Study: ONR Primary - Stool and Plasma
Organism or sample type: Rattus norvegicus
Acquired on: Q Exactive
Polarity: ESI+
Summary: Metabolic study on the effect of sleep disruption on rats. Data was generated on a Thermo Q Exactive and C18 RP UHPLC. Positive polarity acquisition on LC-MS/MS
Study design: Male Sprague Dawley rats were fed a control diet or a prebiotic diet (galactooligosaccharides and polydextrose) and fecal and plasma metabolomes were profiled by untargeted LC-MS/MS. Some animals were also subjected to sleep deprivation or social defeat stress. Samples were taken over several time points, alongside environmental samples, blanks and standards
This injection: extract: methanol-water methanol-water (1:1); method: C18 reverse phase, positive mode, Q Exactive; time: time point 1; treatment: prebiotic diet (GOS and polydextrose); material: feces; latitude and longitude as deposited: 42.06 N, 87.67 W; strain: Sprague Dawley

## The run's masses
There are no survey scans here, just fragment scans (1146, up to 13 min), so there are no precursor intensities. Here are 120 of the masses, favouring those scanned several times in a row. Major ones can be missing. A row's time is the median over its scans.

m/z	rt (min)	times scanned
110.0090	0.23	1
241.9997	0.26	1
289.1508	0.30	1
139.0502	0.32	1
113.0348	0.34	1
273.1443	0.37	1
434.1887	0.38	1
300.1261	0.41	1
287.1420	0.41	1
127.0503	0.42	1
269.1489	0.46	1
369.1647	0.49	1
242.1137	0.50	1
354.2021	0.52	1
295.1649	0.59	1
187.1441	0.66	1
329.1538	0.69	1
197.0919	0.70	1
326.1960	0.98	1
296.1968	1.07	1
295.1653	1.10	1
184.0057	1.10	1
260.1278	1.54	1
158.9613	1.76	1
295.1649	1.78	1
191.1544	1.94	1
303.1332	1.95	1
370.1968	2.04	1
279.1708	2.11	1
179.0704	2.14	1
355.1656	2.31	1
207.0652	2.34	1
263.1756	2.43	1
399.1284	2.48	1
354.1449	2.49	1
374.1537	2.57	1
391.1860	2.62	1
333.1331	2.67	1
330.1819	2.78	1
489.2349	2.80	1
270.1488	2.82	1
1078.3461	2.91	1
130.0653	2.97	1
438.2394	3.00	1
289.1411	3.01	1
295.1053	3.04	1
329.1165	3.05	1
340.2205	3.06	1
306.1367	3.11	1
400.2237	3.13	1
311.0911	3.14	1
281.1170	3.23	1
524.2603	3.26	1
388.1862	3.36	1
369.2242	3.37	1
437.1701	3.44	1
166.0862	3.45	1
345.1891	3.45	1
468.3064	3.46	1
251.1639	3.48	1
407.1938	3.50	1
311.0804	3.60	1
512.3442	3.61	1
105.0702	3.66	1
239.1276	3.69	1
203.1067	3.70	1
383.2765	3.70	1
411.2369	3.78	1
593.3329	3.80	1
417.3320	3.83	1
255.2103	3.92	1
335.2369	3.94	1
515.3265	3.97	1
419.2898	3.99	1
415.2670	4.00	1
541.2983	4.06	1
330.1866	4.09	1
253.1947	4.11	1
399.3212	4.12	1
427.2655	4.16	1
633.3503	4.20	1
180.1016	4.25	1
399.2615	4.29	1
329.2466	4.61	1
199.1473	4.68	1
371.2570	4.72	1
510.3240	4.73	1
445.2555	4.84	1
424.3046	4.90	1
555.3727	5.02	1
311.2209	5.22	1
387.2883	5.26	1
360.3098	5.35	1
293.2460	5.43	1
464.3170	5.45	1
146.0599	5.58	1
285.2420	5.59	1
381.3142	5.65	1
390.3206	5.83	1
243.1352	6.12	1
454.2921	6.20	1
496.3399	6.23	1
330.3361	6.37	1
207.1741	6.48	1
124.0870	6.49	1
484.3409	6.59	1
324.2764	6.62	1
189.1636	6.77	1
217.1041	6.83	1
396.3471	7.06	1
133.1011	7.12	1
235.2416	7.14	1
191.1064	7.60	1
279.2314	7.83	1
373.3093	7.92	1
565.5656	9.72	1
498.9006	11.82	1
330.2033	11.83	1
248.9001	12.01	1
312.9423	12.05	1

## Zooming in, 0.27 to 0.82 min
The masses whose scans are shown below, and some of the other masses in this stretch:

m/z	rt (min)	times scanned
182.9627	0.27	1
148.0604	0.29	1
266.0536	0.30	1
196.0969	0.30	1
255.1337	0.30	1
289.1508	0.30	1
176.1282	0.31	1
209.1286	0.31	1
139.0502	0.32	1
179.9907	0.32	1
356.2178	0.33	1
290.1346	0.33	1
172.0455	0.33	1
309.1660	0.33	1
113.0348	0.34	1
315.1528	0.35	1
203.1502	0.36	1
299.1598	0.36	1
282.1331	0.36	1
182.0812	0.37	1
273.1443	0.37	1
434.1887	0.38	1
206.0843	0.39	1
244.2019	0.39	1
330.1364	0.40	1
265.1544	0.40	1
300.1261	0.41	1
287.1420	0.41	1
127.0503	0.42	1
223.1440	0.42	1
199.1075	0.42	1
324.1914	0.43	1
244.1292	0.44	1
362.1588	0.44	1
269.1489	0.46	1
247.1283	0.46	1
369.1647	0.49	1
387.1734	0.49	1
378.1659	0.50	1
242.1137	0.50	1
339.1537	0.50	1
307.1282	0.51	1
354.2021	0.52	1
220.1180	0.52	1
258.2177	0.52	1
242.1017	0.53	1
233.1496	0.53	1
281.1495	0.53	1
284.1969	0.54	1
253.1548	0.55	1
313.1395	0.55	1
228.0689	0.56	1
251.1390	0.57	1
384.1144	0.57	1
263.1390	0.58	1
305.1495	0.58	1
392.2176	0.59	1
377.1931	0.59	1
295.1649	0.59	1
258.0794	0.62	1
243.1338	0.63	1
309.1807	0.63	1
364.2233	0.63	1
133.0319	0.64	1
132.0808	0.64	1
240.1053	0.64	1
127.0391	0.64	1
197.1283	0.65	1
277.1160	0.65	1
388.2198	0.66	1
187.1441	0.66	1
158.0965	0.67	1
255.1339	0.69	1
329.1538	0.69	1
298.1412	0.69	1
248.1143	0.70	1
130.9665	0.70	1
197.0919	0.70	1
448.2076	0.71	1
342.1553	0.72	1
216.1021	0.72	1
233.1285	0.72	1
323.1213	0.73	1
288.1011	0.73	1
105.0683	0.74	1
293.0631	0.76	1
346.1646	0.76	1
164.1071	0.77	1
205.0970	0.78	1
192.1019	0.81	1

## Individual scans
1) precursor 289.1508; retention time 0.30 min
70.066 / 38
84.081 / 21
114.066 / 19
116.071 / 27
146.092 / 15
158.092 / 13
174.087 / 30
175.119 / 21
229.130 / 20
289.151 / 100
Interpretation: C11H21N4O5+ fits the precursor's mass; [M+H]+ of C11H20N4O5. Structure not assigned.
Peak formulas, by exact mass:
70.066 = C4H8N+
84.081 = C5H10N+
114.066 = C4H8N3O+ (loss of C7H13NO4)
116.071 = C5H10NO2+ (loss of C6H11N3O3)
146.092 = C5H12N3O2+ (loss of C6H9NO3)
158.092 = C6H12N3O2+ (loss of C5H9NO3)
174.087 = C6H12N3O3+ (loss of C5H9NO2)
175.119 = C6H15N4O2+ (loss of C5H6O3)
229.130 = C9H17N4O3+ (loss of C2H4O2)
289.151 = C11H21N4O5+ precursor

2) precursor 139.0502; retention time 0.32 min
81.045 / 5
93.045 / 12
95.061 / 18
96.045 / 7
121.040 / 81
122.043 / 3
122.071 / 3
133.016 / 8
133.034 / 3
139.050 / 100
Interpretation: [M+H]+ of Urocanic acid (C6H6N2O2); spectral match. c1nc(C=CC(=O)O)c[nH]1. Belongs to Azoles.
Peak formulas, by exact mass:
93.045 = C5H5N2+ (loss of CH2O2)
95.061 = C5H7N2+ (loss of CO2)
121.040 = C6H5N2O+ (loss of H2O)
139.050 = C6H7N2O2+ precursor

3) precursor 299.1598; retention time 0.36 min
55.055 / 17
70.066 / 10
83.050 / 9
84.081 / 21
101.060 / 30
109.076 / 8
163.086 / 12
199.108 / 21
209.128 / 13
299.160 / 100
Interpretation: Best ion formula, uncertain: C14H23N2O5+. Another ion of the same compound would help confirm this. (p = 0.56).
Peak formulas, by exact mass:
55.055 = C4H7+
70.066 = C4H8N+
83.050 = C5H7O+
84.081 = C5H10N+
101.060 = C5H9O2+ (loss of C9H14N2O3)
109.076 = C6H9N2+ (loss of C8H14O5)
163.086 = C9H11N2O+ (loss of C5H12O4)
199.108 = C9H15N2O3+ (loss of C5H8O2)
209.128 = C11H17N2O2+ (loss of C3H6O3)
299.160 = C14H23N2O5+ precursor

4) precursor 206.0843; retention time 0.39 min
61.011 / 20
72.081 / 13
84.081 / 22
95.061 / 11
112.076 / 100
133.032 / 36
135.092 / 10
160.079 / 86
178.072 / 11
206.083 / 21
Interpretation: Likely formula C8H15NO3S ([M+H]+, ion C8H16NO3S+). (p = 0.99). Likely class: Carboxylic acids and derivatives.
Peak formulas, by exact mass:
61.011 = C2H5S+ (loss of C6H11NO3)
72.081 = C4H10N+ (loss of C4H6O3S)
84.081 = C5H10N+ (loss of C3H6O3S)
112.076 = C6H10NO+ (loss of C2H6O2S)
133.032 = C5H9O2S+ (loss of C3H7NO)
160.079 = C7H14NOS+ (loss of CH2O2)
206.083 = C8H16NO3S+ precursor
Structure candidates for C8H15NO3S [M+H]+, most likely first:
CSCCC(NC(C)C=O)C(=O)O: 0.10
not listed: 0.90

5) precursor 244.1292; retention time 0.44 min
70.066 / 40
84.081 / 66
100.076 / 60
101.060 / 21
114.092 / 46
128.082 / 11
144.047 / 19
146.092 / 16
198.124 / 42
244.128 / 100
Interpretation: Composition C10H18N3O4+; not identified further. (p = 0.96).
Peak formulas, by exact mass:
70.066 = C4H8N+ (loss of C6H10N2O4)
84.081 = C5H10N+ (loss of C5H8N2O4)
100.076 = C5H10NO+ (loss of C5H8N2O3)
101.060 = C5H9O2+ (loss of C5H9N3O2)
114.092 = C6H12NO+ (loss of C4H6N2O3)
128.082 = C5H10N3O+ (loss of C5H8O3)
146.092 = C5H12N3O2+ (loss of C5H6O2)
198.124 = C9H16N3O2+ (loss of CH2O2)
244.128 = C10H18N3O4+ precursor

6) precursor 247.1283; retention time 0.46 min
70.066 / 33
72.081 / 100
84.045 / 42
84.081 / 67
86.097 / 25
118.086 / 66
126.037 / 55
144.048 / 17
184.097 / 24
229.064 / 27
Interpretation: Likely formula C10H18N2O5 ([M+H]+, ion C10H19N2O5+). (p = 0.94). Likely class: Carboxylic acids and derivatives.
Peak formulas, by exact mass:
70.066 = C4H8N+ (loss of C6H11NO5)
72.081 = C4H10N+ (loss of C6H9NO5)
84.045 = C4H6NO+ (loss of C6H13NO4)
84.081 = C5H10N+ (loss of C5H9NO5)
86.097 = C5H12N+ (loss of C5H7NO5)
118.086 = C5H12NO2+ (loss of C5H7NO3)
184.097 = C9H14NO3+ (loss of CH5NO2)
Structure candidates for C10H18N2O5 [M+H]+, most likely first:
gamma-glutamylvaline, CC(C)C(NC(=O)CCC(N)C(=O)O)C(=O)O: 0.49
2-amino-5-[[(1S)-1-carboxybutyl]amino]-5-oxopentanoic acid, CCCC(NC(=O)CCC(N)C(=O)O)C(=O)O: 0.09
H-glu-val-oh, CC(C)C(NC(=O)C(N)CCC(=O)O)C(=O)O: 0.05
not listed: 0.37

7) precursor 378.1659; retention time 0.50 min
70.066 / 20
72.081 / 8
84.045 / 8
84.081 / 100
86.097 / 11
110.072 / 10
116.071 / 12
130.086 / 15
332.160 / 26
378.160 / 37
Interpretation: Best ion formula, uncertain: C18H24N3O6+. The call may need more than this one scan. (p = 0.52).
Peak formulas, by exact mass:
70.066 = C4H8N+
72.081 = C4H10N+
84.045 = C4H6NO+
84.081 = C5H10N+
86.097 = C5H12N+
110.072 = C5H8N3+
116.071 = C5H10NO2+
130.086 = C6H12NO2+
332.160 = C17H22N3O4+ (loss of CH2O2)
Structure candidates for C18H23N3O6 [M+H]+, most likely first:
Asp-Phe-Pro, NC(CC(=O)O)C(=O)NC(Cc1ccccc1)C(=O)N1CCCC1C(=O)O: 0.20
not listed: 0.80

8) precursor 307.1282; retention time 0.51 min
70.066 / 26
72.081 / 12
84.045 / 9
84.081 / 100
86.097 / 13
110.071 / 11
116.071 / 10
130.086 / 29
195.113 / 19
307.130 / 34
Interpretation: Best ion formula, uncertain: C15H19N2O5+. (p = 0.57).
Peak formulas, by exact mass:
70.066 = C4H8N+
72.081 = C4H10N+
84.045 = C4H6NO+
84.081 = C5H10N+
86.097 = C5H12N+
116.071 = C5H10NO2+ (loss of C10H9NO3)
130.086 = C6H12NO2+ (loss of C9H7NO3)
195.113 = C10H15N2O2+ (loss of C5H4O3)
307.130 = C15H19N2O5+ precursor

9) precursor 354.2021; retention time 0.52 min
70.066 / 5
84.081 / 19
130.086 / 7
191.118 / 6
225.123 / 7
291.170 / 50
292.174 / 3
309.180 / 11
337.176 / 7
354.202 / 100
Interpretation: Best ion formula, uncertain: C17H28N3O5+. (p = 0.64).
Peak formulas, by exact mass:
70.066 = C4H8N+
84.081 = C5H10N+
130.086 = C6H12NO2+
191.118 = C11H15N2O+ (loss of C6H13NO4)
225.123 = C11H17N2O3+ (loss of C6H11NO2)
291.170 = C16H23N2O3+ (loss of CH5NO2)
309.180 = C16H25N2O4+ (loss of CH3NO)
337.176 = C17H25N2O5+ (loss of NH3)
354.202 = C17H28N3O5+ precursor

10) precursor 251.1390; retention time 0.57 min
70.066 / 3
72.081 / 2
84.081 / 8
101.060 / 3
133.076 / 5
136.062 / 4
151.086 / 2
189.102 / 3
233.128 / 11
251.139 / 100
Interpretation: Composition C13H19N2O3+; not identified further. (p = 0.99).
Peak formulas, by exact mass:
70.066 = C4H8N+ (loss of C9H11NO3)
72.081 = C4H10N+ (loss of C9H9NO3)
84.081 = C5H10N+ (loss of C8H9NO3)
101.060 = C5H9O2+ (loss of C8H10N2O)
133.076 = C8H9N2+ (loss of C5H10O3)
151.086 = C8H11N2O+ (loss of C5H8O2)
189.102 = C11H13N2O+ (loss of C2H6O2)
233.128 = C13H17N2O2+ (loss of H2O)
251.139 = C13H19N2O3+ precursor

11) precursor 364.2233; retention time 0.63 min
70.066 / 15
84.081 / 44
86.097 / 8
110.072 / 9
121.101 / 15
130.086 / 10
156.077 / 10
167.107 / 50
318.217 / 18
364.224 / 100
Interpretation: Best ion formula, uncertain: C19H30N3O4+. (p = 0.82).
Peak formulas, by exact mass:
70.066 = C4H8N+
84.081 = C5H10N+
86.097 = C5H12N+
110.072 = C5H8N3+
121.101 = C9H13+
130.086 = C6H12NO2+
156.077 = C6H10N3O2+
167.107 = C10H15O2+ (loss of C9H15N3O2)
364.224 = C19H30N3O4+ precursor

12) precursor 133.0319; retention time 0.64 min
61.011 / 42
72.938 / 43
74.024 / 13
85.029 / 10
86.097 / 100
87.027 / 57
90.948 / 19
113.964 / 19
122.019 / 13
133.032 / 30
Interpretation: Losses from the precursor: CH2O2 to 87.027. Formula: undetermined. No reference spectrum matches.

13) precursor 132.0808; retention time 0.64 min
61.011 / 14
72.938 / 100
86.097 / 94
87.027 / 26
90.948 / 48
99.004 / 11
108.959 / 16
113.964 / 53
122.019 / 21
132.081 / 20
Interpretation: Best ion formula, uncertain: C9H10N+. Some main peaks are unassigned, so the spectrum may be mixed.

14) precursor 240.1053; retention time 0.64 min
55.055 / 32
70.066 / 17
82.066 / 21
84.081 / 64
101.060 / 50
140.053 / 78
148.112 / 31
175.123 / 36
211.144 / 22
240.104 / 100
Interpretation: Formula candidates: C12H18NO2S+, score 0.59. If right, neutral C12H17NO2S, [M+H]+. If C12H18NO2S+: fragment formulas: 148.112 C10H14N+, 140.053 C7H10NS+, 101.060 C5H9O2+, 84.081 C5H10N+, 82.066 C5H8N+, 70.066 C4H8N+, 55.055 C4H7+. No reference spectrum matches.

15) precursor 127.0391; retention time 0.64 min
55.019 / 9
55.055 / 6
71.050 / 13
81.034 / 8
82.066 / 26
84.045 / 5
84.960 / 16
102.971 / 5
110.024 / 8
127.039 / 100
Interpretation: Losses from the precursor: CH2O2 to 81.034. Fragments with one fitting formula: 81.034 C5H5O+, 71.050 C4H7O+. Formula: undetermined. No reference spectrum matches.

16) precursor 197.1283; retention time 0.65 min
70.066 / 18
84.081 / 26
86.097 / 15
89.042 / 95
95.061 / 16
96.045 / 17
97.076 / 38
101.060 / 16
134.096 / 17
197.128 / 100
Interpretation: Best ion formula, uncertain: C10H17N2O2+. (p = 0.75).
Peak formulas, by exact mass:
70.066 = C4H8N+ (loss of C6H9NO2)
84.081 = C5H10N+ (loss of C5H7NO2)
86.097 = C5H12N+ (loss of C5H5NO2)
95.061 = C5H7N2+ (loss of C5H10O2)
96.045 = C5H6NO+ (loss of C5H11NO)
97.076 = C5H9N2+ (loss of C5H8O2)
101.060 = C5H9O2+ (loss of C5H8N2)
134.096 = C9H12N+ (loss of CH5NO2)
197.128 = C10H17N2O2+ precursor

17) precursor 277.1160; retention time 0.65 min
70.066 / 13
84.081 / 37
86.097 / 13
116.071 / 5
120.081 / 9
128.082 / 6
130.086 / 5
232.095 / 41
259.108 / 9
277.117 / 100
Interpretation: Likely formula C12H18N2O4 ([M+Na]+, ion C12H18N2NaO4+). This scan alone may not settle the call. (p = 0.82).
Peak formulas, by exact mass:
70.066 = C4H8N+
84.081 = C5H10N+ (loss of C7H8NNaO4)
86.097 = C5H12N+ (loss of C7H6NNaO4)
116.071 = C5H10NO2+ (loss of C7H8NNaO2)
120.081 = C8H10N+ (loss of C4H8NNaO4)
130.086 = C6H12NO2+ (loss of C6H6NNaO2)
232.095 = C11H15NNaO3+ (loss of CH3NO)
277.117 = C12H18N2NaO4+ precursor

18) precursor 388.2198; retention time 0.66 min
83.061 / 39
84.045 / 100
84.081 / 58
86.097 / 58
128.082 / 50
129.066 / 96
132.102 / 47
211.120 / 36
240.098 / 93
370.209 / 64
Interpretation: Likely formula C16H29N5O6 ([M+H]+, ion C16H30N5O6+). (p = 0.97).
Peak formulas, by exact mass:
83.061 = C4H7N2+
84.045 = C4H6NO+
84.081 = C5H10N+
86.097 = C5H12N+
128.082 = C5H10N3O+
129.066 = C5H9N2O2+
132.102 = C6H14NO2+
211.120 = C9H15N4O2+ (loss of C7H15NO4)
240.098 = C10H14N3O4+ (loss of C6H16N2O2)
370.209 = C16H28N5O5+ (loss of H2O)
Structure candidates for C16H29N5O6 [M+H]+, most likely first:
Gln-Gln-Leu, CC(C)CC(NC(=O)C(CCC(N)=O)NC(=O)C(N)CCC(N)=O)C(=O)O: 0.28
Gln-Gln-Ile, CCC(C)C(NC(=O)C(CCC(N)=O)NC(=O)C(N)CCC(N)=O)C(=O)O: 0.15
not listed: 0.57

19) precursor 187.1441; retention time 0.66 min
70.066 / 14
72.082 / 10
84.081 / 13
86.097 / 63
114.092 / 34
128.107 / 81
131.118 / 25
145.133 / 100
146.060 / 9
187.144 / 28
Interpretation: Likely formula C9H18N2O2 ([M+H]+, ion C9H19N2O2+). (p = 0.95). Likely class: Carboxylic acids and derivatives.
Peak formulas, by exact mass:
70.066 = C4H8N+ (loss of C5H11NO2)
72.082 = C4H10N+ (loss of C5H9NO2)
84.081 = C5H10N+ (loss of C4H9NO2)
86.097 = C5H12N+ (loss of C4H7NO2)
114.092 = C6H12NO+ (loss of C3H7NO)
128.107 = C7H14NO+ (loss of C2H5NO)
131.118 = C6H15N2O+ (loss of C3H4O)
145.133 = C7H17N2O+ (loss of C2H2O)
187.144 = C9H19N2O2+ precursor
Structure candidates for C9H18N2O2 [M+H]+, most likely first:
N-(5-acetamidopentyl)acetamide, CC(=O)NCCCCCNC(C)=O: 0.14
N-(4-acetamidobutyl)propanamide, CCC(=O)NCCCCNC(C)=O (in silico): 0.05
not listed: 0.81

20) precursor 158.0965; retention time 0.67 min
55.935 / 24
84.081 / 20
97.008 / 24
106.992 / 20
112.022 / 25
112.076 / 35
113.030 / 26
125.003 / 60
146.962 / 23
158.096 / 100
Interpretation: Best ion formula, uncertain: C11H12N+. Another ion of the same compound would help confirm this.

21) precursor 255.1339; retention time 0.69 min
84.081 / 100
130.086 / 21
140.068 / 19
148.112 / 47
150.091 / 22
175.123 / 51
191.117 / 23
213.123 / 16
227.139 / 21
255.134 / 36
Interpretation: Comes out with scan 17, and together they fit one molecule, C12H18N2O4, as [M+Na]+ there and [M+H]+ here. So this ion is probably C12H19N2O4+.
Peak formulas, by exact mass:
84.081 = C5H10N+ (loss of C7H9NO4)
130.086 = C6H12NO2+ (loss of C6H7NO2)
148.112 = C10H14N+ (loss of C2H5NO4)
150.091 = C9H12NO+ (loss of C3H7NO3)
175.123 = C11H15N2+ (loss of CH4O4)
191.117 = C11H15N2O+ (loss of CH2O2 + H2O)
213.123 = C10H17N2O3+ (loss of C2H2O)
227.139 = C11H19N2O3+ (loss of CO)
255.134 = C12H19N2O4+ precursor

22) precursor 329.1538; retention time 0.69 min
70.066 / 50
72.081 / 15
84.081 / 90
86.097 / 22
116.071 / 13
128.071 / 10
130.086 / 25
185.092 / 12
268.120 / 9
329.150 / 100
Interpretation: Fragments with one fitting formula: 130.086 C6H12NO2+, 128.071 C6H10NO2+, 116.071 C5H10NO2+, 86.097 C5H12N+, 84.081 C5H10N+, 72.081 C4H10N+. Formula: undetermined. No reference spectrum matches.

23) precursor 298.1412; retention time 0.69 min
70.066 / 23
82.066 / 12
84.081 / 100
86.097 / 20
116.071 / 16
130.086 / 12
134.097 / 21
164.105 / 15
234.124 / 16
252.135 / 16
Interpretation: Fragments with one fitting formula: 134.097 C9H12N+, 130.086 C6H12NO2+, 116.071 C5H10NO2+, 86.097 C5H12N+, 84.081 C5H10N+, 82.066 C5H8N+, 70.066 C4H8N+. Formula candidates: C11H25NO6P+, score 0.09. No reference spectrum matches.

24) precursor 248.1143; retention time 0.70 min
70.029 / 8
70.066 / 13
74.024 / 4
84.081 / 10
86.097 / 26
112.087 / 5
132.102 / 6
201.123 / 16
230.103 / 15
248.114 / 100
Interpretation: Fragments with one fitting formula: 132.102 C6H14NO2+, 112.087 C5H10N3+, 86.097 C5H12N+, 84.081 C5H10N+, 74.024 C2H4NO2+, 70.066 C4H8N+, 70.029 C3H4NO+. Formula: undetermined. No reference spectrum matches.

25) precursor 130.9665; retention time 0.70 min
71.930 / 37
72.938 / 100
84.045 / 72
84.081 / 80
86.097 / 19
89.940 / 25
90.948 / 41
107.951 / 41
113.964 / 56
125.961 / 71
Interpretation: Likely inorganic or metal-containing ion. (p = 0.80)

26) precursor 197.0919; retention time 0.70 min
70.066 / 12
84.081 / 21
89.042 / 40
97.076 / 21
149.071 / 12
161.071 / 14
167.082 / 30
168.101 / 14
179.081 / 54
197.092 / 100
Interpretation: Best ion formula, uncertain: C9H13N2O3+. (p = 0.80).
Peak formulas, by exact mass:
70.066 = C4H8N+ (loss of C5H5NO3)
84.081 = C5H10N+ (loss of C4H3NO3)
97.076 = C5H9N2+ (loss of C4H4O3)
149.071 = C8H9N2O+ (loss of CH4O2)
161.071 = C9H9N2O+ (loss of 2 H2O)
167.082 = C8H11N2O2+ (loss of CH2O)
179.081 = C9H11N2O2+ (loss of H2O)
197.092 = C9H13N2O3+ precursor

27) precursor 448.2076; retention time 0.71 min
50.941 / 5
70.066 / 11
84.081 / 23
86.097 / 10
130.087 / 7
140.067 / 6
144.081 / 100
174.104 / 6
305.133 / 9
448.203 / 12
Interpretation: Fragments with one fitting formula: 144.081 C10H10N+, 130.087 C6H12NO2+, 86.097 C5H12N+, 84.081 C5H10N+, 70.066 C4H8N+. Formula candidates: C22H30N3O7+, score 0.49. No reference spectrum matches.

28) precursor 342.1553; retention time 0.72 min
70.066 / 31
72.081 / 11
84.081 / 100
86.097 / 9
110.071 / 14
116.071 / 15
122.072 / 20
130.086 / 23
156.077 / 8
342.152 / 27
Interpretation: Best ion formula, uncertain: C17H20N5O3+. The call may need more than this one scan. (p = 0.76).
Peak formulas, by exact mass:
70.066 = C4H8N+
72.081 = C4H10N+
84.081 = C5H10N+
86.097 = C5H12N+
110.071 = C5H8N3+
116.071 = C5H10NO2+
122.072 = C6H8N3+
130.086 = C6H12NO2+
156.077 = C6H10N3O2+ (loss of C11H10N2O)

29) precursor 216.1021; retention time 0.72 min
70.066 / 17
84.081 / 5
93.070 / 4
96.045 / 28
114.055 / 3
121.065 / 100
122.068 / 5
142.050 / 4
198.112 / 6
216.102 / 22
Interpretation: Composition C13H14NO2+; not identified further. (p = 1.00).
Peak formulas, by exact mass:
70.066 = C4H8N+ (loss of C9H6O2)
84.081 = C5H10N+ (loss of C8H4O2)
96.045 = C5H6NO+ (loss of C8H8O)
121.065 = C8H9O+ (loss of C5H5NO)
216.102 = C13H14NO2+ precursor

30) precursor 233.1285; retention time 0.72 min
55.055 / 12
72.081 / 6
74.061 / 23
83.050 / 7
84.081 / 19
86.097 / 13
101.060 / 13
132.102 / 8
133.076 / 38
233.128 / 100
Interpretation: Best ion formula, uncertain: C13H17N2O2+. This scan alone may not settle the call. (p = 0.73).
Peak formulas, by exact mass:
55.055 = C4H7+ (loss of C9H10N2O2)
72.081 = C4H10N+ (loss of C9H7NO2)
74.061 = C3H8NO+ (loss of C10H9NO)
83.050 = C5H7O+ (loss of C8H10N2O)
84.081 = C5H10N+ (loss of C8H7NO2)
86.097 = C5H12N+ (loss of C8H5NO2)
101.060 = C5H9O2+ (loss of C8H8N2)
133.076 = C8H9N2+ (loss of C5H8O2)
233.128 = C13H17N2O2+ precursor

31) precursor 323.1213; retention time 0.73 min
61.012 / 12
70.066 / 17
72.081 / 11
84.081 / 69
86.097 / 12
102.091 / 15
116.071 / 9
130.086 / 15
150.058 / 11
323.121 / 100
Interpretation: Best ion formula, uncertain: C13H20N2NaO6+. Another ion of the same compound would help confirm this. (p = 0.79).
Peak formulas, by exact mass:
70.066 = C4H8N+
72.081 = C4H10N+
84.081 = C5H10N+
86.097 = C5H12N+
102.091 = C5H12NO+
116.071 = C5H10NO2+
130.086 = C6H12NO2+ (loss of C7H8NNaO4)
323.121 = C13H20N2NaO6+ precursor

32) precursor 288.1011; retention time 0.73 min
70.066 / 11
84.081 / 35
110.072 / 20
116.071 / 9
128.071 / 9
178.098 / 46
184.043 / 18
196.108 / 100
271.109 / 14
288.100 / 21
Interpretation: Formula candidates: C11H18N3O4S+, score 0.63. If right, neutral C11H17N3O4S, [M+H]+. If C11H18N3O4S+: fragments: 196.108 C9H14N3O2+, 184.043 C8H10NO2S+, 178.098 C9H12N3O+, 128.071 C6H10NO2+, 116.071 C5H10NO2+, 110.072 C5H8N3+, 84.081 C5H10N+, 70.066 C4H8N+. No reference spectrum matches.

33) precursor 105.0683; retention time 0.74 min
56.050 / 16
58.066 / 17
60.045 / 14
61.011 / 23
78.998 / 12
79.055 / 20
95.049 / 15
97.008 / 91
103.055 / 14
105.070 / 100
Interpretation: Fragments with one fitting formula: 103.055 C8H7+. Formula: undetermined. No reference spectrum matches.

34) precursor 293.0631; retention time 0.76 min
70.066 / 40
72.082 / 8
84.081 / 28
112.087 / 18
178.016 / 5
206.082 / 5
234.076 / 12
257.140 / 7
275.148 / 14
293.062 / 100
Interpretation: Fragments with one fitting formula: 112.087 C5H10N3+, 84.081 C5H10N+, 70.066 C4H8N+. Formula: undetermined. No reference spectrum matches.

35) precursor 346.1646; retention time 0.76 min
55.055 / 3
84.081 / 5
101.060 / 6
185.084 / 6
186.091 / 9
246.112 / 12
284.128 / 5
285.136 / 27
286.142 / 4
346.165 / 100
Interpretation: Formula candidates: C19H24NO5+, score 0.84. If C19H24NO5+: assigned product ions: 284.128 C17H18NO3+, 246.112 C14H16NO3+, 186.091 C12H12NO+, 101.060 C5H9O2+, 84.081 C5H10N+, 55.055 C4H7+. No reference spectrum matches.

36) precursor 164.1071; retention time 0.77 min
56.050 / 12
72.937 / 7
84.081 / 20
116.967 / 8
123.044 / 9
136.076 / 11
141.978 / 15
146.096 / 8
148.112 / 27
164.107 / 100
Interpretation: Best ion formula, uncertain: C10H14NO+.

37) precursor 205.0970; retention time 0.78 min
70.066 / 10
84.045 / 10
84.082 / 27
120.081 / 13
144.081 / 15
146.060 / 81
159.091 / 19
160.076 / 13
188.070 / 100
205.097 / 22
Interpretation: Level 3: C11H12N2O2 | [M+H]+ | Tryptophan or isomer | NC(Cc1c[nH]c2ccccc12)C(=O)O Ambiguous: O=C(O)CNCc1c[nH]c2ccccc12 fits too.
Peak formulas, by exact mass:
144.081 = C10H10N+ (loss of CH3NO2)
146.060 = C9H8NO+ (loss of C2H5NO)
159.091 = C10H11N2+ (loss of CH2O2)
160.076 = C10H10NO+ (loss of CH3NO)
188.070 = C11H10NO2+ (loss of NH3)
205.097 = C11H13N2O2+ precursor

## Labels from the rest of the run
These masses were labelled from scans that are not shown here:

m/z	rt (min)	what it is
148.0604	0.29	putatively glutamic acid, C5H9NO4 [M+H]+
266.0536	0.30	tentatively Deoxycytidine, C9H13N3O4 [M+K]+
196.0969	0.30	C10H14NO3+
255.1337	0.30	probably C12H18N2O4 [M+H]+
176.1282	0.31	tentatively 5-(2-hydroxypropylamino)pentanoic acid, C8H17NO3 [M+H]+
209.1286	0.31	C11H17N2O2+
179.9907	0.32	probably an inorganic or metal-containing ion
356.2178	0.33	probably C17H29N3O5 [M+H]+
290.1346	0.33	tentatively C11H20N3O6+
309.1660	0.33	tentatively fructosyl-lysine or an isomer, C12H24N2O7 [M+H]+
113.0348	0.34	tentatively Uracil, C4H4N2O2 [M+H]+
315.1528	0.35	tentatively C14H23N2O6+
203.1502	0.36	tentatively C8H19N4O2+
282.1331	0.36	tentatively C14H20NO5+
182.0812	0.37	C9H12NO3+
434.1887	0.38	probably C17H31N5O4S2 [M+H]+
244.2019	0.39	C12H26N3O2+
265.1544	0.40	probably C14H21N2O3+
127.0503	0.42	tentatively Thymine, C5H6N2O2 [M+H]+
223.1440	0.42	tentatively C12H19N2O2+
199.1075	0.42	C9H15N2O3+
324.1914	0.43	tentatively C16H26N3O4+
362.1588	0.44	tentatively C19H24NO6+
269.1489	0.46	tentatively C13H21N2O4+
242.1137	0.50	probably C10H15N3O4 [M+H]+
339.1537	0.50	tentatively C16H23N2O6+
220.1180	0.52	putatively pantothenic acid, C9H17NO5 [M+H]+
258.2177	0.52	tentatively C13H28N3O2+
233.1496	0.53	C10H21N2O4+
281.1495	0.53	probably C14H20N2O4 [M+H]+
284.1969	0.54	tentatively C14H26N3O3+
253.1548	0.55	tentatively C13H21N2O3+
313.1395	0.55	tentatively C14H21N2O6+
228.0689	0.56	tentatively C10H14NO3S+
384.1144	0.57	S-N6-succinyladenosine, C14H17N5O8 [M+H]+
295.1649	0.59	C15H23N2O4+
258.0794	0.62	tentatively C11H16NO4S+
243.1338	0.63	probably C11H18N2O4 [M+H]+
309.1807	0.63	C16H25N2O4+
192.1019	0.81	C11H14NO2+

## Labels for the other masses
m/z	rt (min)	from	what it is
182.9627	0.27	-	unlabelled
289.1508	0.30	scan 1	probably C11H20N4O5 [M+H]+
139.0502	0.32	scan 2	putatively Urocanic acid, C6H6N2O2 [M+H]+
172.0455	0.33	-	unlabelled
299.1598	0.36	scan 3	tentatively C14H23N2O5+
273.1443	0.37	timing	probably [M+H-2H2O]+ of the molecule that gives 309.1660 (tentatively fructosyl-lysine or an isomer)
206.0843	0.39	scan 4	probably C8H15NO3S [M+H]+
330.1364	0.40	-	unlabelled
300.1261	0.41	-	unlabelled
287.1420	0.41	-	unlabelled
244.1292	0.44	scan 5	C10H18N3O4+
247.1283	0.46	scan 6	probably C10H18N2O5 [M+H]+
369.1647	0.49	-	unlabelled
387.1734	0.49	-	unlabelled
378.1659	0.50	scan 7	tentatively C18H24N3O6+
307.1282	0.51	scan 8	tentatively C15H19N2O5+
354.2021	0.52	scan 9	tentatively C17H28N3O5+
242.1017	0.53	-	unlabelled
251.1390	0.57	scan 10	C13H19N2O3+
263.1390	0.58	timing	probably [M+H-H2O]+ of the molecule that gives 281.1495 (C14H20N2O4)
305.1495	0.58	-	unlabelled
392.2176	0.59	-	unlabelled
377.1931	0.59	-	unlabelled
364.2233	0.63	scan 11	tentatively C19H30N3O4+
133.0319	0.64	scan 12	unlabelled
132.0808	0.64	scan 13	tentatively C9H10N+ (the spectrum may be mixed)
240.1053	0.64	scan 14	unlabelled
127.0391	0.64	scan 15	unlabelled
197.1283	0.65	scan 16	tentatively C10H17N2O2+
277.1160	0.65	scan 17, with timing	probably [M+Na]+ of the molecule that gives 255.1339 (C12H18N2O4)
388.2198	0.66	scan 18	probably C16H29N5O6 [M+H]+
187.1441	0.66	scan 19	probably C9H18N2O2 [M+H]+
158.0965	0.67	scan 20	tentatively C11H12N+
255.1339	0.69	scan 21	probably C12H18N2O4 [M+H]+
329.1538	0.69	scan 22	unlabelled
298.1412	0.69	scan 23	unlabelled
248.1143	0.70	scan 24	unlabelled
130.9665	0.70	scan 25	probably an inorganic or metal-containing ion
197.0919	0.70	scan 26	tentatively C9H13N2O3+
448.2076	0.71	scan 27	unlabelled
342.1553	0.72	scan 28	tentatively C17H20N5O3+
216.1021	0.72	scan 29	C13H14NO2+
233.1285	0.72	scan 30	tentatively C13H17N2O2+
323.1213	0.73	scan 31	tentatively C13H20N2NaO6+
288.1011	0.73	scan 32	unlabelled
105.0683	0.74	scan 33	unlabelled
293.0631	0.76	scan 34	unlabelled
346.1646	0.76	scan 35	unlabelled
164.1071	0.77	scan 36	tentatively C10H14NO+
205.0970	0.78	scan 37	tentatively Tryptophan or an isomer, C11H12N2O2 [M+H]+

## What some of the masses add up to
- At 0.33 min, 2 masses probably come from one molecule, tentatively fructosyl-lysine or an isomer (C12H24N2O7): 309.1660 [M+H]+ and 273.1443 [M+H-2H2O]+.
- At 0.53 min, 2 masses probably come from one molecule, C14H20N2O4: 281.1495 [M+H]+ and 263.1390 [M+H-H2O]+.
- At 0.69 min, 2 masses probably come from one molecule, C12H18N2O4: 255.1339 [M+H]+ and 277.1160 [M+Na]+.